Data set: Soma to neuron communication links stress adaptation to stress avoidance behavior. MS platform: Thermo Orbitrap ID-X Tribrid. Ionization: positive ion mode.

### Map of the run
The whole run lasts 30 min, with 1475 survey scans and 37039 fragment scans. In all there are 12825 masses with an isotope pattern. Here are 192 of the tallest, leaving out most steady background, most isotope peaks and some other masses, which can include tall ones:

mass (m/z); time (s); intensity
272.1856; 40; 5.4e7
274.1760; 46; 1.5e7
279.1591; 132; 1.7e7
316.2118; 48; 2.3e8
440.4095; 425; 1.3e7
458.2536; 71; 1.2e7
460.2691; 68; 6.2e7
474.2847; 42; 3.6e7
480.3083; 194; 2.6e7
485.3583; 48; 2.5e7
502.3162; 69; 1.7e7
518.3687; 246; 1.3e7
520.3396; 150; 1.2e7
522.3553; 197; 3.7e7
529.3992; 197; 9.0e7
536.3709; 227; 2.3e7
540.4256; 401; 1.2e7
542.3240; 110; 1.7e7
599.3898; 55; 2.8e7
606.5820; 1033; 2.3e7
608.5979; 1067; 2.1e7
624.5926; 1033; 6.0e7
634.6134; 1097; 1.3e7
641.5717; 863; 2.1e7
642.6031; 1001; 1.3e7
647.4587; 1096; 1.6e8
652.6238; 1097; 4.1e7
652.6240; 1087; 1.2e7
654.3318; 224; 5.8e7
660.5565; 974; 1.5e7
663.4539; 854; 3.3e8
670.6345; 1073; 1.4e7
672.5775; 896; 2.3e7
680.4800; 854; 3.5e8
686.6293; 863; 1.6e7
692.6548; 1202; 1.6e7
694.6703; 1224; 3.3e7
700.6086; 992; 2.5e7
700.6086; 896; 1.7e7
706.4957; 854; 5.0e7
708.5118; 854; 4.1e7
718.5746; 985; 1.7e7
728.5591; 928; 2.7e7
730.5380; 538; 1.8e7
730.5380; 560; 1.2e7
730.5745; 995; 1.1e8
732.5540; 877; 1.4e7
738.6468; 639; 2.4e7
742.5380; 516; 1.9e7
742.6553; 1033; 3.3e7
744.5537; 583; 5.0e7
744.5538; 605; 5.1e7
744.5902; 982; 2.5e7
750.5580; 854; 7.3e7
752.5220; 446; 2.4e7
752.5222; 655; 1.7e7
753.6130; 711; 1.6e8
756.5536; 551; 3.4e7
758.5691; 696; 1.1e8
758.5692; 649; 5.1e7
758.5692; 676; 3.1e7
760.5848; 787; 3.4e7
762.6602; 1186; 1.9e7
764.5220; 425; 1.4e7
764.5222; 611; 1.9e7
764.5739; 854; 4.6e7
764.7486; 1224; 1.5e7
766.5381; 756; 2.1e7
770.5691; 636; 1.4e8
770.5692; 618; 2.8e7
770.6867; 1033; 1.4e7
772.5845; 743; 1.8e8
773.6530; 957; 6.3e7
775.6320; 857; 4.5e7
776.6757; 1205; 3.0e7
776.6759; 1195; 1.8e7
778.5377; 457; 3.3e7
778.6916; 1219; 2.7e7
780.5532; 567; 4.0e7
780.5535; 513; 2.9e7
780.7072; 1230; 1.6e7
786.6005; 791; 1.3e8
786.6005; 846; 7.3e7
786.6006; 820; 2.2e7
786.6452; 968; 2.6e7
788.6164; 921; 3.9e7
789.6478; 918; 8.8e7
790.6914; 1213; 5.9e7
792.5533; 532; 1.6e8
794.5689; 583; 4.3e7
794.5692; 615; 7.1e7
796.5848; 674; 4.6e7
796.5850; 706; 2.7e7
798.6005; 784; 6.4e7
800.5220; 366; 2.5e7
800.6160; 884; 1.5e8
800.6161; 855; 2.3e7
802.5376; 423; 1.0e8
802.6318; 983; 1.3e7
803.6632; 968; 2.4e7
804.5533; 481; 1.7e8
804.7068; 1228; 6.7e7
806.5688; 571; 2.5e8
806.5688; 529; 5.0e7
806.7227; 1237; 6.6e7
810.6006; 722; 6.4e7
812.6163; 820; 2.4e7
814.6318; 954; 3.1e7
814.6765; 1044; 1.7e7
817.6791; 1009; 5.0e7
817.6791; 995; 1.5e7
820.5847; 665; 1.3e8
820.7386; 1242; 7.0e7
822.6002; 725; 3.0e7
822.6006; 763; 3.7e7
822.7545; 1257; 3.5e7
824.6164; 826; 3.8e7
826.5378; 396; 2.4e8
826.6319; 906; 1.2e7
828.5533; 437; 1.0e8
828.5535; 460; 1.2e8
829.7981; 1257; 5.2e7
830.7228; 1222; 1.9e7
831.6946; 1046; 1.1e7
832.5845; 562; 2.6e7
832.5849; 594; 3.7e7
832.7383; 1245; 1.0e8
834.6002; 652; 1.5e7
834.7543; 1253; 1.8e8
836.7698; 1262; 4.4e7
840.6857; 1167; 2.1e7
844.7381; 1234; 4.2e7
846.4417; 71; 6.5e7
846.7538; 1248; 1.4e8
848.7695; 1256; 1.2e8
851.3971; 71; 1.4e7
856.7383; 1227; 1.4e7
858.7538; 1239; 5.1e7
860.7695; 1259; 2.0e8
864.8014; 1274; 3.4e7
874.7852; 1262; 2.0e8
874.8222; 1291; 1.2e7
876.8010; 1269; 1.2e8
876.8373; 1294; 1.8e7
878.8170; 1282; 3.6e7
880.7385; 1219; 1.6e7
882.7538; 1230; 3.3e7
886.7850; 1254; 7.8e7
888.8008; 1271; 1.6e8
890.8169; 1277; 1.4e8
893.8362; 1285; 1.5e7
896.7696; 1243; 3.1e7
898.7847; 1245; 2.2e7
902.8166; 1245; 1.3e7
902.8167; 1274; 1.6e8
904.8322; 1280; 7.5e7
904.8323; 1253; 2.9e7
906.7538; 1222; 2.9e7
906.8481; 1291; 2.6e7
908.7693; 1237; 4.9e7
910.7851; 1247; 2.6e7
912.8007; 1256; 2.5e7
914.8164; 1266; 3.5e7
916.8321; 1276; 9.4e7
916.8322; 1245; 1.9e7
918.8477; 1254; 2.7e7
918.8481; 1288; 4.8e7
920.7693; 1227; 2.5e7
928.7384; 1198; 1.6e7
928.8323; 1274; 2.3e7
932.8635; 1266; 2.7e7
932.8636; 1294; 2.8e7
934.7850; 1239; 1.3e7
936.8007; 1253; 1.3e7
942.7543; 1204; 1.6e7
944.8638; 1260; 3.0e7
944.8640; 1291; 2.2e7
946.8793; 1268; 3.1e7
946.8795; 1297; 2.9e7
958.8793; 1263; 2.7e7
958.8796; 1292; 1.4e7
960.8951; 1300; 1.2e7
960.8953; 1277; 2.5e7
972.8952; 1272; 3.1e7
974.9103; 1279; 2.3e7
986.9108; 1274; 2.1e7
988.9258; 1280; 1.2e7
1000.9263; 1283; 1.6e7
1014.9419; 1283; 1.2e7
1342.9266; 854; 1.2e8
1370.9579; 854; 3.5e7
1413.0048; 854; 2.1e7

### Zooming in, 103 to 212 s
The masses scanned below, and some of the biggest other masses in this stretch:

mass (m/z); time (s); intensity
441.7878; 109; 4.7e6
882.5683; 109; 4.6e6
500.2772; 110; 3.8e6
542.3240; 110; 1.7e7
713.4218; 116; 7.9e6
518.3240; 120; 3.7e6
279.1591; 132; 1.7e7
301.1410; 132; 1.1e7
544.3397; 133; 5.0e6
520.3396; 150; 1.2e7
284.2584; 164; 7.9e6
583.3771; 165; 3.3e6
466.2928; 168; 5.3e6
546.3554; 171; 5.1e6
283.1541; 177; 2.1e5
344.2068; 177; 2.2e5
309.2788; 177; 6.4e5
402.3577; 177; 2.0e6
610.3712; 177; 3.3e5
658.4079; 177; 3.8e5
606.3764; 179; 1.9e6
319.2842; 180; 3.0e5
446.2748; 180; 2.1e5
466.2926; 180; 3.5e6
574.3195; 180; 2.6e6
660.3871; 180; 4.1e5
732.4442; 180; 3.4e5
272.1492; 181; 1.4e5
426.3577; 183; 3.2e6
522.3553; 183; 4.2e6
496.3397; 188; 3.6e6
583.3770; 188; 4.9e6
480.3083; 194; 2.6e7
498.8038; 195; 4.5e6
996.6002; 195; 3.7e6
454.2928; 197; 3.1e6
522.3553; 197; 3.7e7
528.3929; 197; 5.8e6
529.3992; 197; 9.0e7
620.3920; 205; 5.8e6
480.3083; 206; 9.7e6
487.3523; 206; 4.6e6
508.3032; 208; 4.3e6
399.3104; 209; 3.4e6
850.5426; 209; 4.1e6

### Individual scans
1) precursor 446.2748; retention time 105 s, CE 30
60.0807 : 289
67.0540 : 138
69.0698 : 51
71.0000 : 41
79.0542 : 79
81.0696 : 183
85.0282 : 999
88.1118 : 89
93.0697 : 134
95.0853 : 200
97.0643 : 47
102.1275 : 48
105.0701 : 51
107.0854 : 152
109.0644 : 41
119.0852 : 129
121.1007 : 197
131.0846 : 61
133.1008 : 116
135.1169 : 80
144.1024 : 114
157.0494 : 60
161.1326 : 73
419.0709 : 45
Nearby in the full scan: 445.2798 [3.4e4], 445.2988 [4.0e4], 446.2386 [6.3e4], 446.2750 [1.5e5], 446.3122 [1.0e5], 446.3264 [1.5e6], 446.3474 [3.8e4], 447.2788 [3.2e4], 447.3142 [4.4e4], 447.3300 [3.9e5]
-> C22H40NO8+; most likely C22H39NO8 as [M+H]+. No structure assigned. (p = 0.90). Likely class: Fatty Acyls.
Assigned peaks:
- 161.1326 C12H17+
- 157.0494 C7H9O4+
- 144.1024 C7H14NO2+
- 135.1169 C10H15+
- 133.1008 C10H13+
- 131.0846 C10H11+
- 121.1007 C9H13+
- 119.0852 C9H11+
- 109.0644 C7H9O+
- 107.0854 C8H11+
- 105.0701 C8H9+
- 102.1275 C6H16N+
- 97.0643 C6H9O+
- 95.0853 C7H11+
- 93.0697 C7H9+
- 88.1118 C5H14N+
- 85.0282 C4H5O2+
- 81.0696 C6H9+
- 79.0542 C6H7+
- 69.0698 C5H9+
- 67.0540 C5H7+
- 60.0807 C3H10N+

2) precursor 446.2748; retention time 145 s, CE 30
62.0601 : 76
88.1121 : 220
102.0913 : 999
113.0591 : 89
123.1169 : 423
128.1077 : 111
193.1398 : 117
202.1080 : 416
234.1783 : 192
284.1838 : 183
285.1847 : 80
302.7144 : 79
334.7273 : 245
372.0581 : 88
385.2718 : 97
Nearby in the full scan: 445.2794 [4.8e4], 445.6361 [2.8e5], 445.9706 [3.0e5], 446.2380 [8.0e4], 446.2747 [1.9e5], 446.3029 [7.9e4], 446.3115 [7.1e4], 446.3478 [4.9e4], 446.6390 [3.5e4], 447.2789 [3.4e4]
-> Small ions: 123.1169 C9H15+, 113.0591 C6H9O2+, 102.0913 C5H12NO+, 88.1121 C5H14N+, 62.0601 C2H8NO+. The spectrum may be mixed.

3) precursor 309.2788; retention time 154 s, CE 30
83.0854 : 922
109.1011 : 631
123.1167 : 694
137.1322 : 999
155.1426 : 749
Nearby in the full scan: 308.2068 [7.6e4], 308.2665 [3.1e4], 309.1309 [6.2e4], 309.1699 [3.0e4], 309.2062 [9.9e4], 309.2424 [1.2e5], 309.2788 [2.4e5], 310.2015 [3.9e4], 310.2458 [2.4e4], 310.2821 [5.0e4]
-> Ion formula C20H37O2+; adduct and structure open. (p = 1.00).
Assigned peaks:
- 155.1426 C10H19O+
- 137.1322 C10H17+
- 123.1167 C9H15+
- 109.1011 C8H13+
- 83.0854 C6H11+

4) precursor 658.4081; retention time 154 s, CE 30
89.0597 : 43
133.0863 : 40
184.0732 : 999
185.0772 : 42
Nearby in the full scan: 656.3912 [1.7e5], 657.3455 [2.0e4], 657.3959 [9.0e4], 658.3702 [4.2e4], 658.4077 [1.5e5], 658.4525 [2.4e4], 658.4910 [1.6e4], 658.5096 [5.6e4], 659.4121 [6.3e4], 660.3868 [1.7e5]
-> Tentatively the lipid PS O-28:4 (C34H60NO9P, [M+H]+). (p = 0.57).
Assigned peaks:
- 184.0732 C5H15NO4P+

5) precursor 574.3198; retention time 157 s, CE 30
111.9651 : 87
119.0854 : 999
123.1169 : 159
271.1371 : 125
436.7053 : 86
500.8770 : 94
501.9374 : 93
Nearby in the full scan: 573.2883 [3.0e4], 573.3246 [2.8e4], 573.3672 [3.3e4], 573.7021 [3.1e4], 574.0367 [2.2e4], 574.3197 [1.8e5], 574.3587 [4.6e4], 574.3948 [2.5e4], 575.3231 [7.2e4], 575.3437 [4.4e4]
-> Small ions: 123.1169 C9H15+, 119.0854 C9H11+.

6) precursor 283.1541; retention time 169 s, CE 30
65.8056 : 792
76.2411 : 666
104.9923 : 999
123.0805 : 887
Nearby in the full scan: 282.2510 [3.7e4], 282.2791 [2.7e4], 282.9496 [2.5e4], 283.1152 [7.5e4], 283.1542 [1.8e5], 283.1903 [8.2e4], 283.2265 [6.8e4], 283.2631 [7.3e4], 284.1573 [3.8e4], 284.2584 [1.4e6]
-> Best ion formula, uncertain: C15H23O5+. A better scan would help confirm this. Some main peaks are unassigned, so the spectrum may be mixed. The spectrum may be mixed.

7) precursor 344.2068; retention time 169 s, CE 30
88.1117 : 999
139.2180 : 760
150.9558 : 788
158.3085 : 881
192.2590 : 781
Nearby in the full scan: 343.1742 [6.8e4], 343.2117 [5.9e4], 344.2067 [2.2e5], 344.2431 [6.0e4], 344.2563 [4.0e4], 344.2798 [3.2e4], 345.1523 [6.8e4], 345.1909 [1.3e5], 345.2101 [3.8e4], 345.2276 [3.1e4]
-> Ion formula C17H30NO6+; adduct and structure open. This ion alone may not settle the call. Some main peaks are unassigned, so the spectrum may be mixed.

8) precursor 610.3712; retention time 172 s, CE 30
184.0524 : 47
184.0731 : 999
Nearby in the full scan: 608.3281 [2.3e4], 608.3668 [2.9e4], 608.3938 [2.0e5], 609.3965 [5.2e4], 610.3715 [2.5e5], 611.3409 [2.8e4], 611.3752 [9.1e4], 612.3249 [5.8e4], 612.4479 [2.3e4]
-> Tentatively the lipid PC 21:1;O2 (C29H56NO10P, [M+H]+). A better scan would help confirm this. (p = 0.69).
Assigned peaks:
- 184.0731 C5H15NO4P+

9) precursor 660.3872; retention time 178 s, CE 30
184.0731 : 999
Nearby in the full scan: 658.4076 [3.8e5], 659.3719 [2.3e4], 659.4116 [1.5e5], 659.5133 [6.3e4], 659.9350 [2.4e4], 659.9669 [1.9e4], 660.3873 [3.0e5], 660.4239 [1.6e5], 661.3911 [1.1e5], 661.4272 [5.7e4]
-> Ion formula C33H59NO10P+; adduct and structure open. (p = 0.97).
Assigned peaks:
- 184.0731 C5H15NO4P+

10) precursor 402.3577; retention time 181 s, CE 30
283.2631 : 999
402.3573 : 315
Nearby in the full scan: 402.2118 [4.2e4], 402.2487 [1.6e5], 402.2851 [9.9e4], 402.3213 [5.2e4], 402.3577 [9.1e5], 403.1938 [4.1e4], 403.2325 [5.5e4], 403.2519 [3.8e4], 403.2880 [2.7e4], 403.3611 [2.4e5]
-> Ion formula C23H48NO4+; adduct and structure open. (p = 0.90).
Assigned peaks:
- 402.3573 C23H48NO4+ (precursor)
- 283.2631 C18H35O2+

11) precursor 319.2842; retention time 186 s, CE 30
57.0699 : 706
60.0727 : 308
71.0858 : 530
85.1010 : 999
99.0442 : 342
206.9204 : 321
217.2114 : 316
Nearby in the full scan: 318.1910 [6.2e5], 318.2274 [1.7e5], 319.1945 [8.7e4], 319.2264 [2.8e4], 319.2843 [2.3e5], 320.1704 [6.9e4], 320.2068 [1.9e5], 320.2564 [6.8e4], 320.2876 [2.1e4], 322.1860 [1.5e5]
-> Ion formula C18H39O4+; adduct and structure open. (p = 0.96).
Structure candidates for C18H38O4 [M+H]+, most likely first:
- Triethylene Glycol Monododecyl Ether, CCCCCCCCCCCCOCCOCCOCCO (0.16)
- other (0.84)
Assigned peaks:
- 99.0442 C5H7O2+
- 85.1010 C6H13+
- 71.0858 C5H11+
- 57.0699 C4H9+

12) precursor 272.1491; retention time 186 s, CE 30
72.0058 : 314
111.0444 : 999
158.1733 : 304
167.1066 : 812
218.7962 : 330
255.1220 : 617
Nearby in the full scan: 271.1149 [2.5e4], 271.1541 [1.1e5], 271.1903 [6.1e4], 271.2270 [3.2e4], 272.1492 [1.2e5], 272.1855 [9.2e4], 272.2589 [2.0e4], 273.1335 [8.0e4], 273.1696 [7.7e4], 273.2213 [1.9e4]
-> Best ion formula, uncertain: C13H22NO5+. (p = 0.62).
Assigned peaks:
- 255.1220 C13H19O5+ (NH3 lost)
- 167.1066 C10H15O2+
- 111.0444 C6H7O2+

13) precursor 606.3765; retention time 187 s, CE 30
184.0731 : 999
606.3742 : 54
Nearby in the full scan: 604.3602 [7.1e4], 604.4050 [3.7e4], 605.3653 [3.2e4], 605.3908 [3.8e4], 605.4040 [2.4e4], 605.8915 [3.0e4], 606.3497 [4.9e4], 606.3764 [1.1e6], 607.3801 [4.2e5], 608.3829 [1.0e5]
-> Tentatively the lipid PC 22:2;O (C30H56NO9P, [M+H]+). (p = 0.56).
Assigned peaks:
- 606.3742 C30H57NO9P+ (precursor)
- 184.0731 C5H15NO4P+

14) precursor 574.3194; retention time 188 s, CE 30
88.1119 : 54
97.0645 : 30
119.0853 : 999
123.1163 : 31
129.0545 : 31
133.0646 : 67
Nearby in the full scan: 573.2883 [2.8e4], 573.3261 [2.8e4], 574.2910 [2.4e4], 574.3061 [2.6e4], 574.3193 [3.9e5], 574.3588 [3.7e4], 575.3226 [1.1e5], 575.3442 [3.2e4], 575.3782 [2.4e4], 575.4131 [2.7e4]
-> Small ions: 119.0853 C9H11+, 88.1119 C5H14N+.

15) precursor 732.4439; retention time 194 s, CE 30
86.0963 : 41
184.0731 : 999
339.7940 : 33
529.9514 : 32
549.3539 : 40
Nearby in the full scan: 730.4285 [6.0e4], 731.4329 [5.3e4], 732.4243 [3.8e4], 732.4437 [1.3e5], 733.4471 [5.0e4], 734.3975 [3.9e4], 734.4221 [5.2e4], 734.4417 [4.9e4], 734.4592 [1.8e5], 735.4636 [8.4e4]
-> Ranked ion formulas (unconfirmed): C37H67NO11P+, score 0.40.

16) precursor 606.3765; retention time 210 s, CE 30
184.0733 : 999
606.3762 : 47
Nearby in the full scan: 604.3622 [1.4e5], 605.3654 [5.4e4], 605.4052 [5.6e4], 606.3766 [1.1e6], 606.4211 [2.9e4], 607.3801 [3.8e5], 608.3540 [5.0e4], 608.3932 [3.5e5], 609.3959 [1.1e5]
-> Tentatively the lipid PC 22:2;O (C30H56NO9P, [M+H]+). (p = 0.56).
Assigned peaks:
- 606.3762 C30H57NO9P+ (precursor)
- 184.0733 C5H15NO4P+

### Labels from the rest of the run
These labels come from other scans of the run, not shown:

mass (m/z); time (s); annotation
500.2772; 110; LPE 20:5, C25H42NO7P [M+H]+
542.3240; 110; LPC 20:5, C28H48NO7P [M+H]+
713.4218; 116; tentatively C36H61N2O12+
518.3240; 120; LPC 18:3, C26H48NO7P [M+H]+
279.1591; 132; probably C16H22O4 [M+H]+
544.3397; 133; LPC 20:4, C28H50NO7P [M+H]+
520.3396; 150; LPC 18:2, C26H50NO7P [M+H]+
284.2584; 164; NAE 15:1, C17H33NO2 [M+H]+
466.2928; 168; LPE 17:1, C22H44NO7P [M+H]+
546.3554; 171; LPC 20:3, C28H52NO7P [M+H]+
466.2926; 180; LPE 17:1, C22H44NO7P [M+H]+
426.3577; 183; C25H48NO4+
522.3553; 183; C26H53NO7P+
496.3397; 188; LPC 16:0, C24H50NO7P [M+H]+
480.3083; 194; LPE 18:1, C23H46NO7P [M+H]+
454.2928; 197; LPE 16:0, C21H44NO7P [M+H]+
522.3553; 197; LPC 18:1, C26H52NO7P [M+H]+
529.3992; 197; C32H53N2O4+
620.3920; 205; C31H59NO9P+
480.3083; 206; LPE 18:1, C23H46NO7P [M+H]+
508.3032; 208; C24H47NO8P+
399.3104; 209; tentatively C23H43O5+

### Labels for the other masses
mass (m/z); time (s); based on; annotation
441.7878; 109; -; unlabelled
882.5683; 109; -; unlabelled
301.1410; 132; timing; probably [M+Na]+ of the molecule that gives 279.1591 (C16H22O4)
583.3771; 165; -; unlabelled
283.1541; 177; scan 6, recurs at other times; tentatively C15H23O5+ (the spectrum may be mixed) (perhaps background, or a peak's tail)
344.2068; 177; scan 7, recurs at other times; probably C17H30NO6+ (the spectrum may be mixed) (perhaps background, or a peak's tail)
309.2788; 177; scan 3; C20H37O2+
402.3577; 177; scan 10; C23H48NO4+
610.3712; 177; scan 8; tentatively PC 21:1;O2, C29H56NO10P [M+H]+
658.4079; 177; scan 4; tentatively PS O-28:4, C34H60NO9P [M+H]+
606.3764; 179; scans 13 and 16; tentatively PC 22:2;O, C30H56NO9P [M+H]+
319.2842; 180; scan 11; C18H39O4+
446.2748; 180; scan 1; probably C22H39NO8 [M+H]+
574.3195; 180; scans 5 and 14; unlabelled
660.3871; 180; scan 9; C33H59NO10P+
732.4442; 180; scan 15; unlabelled
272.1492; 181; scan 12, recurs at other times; tentatively C13H22NO5+ (perhaps background, or a peak's tail)
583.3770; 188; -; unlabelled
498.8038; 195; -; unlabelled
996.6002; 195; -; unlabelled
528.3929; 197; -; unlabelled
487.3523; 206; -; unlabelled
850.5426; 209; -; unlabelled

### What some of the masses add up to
- At 132 s, 2 masses probably come from one molecule, C16H22O4: 279.1591 [M+H]+ and 301.1410 [M+Na]+.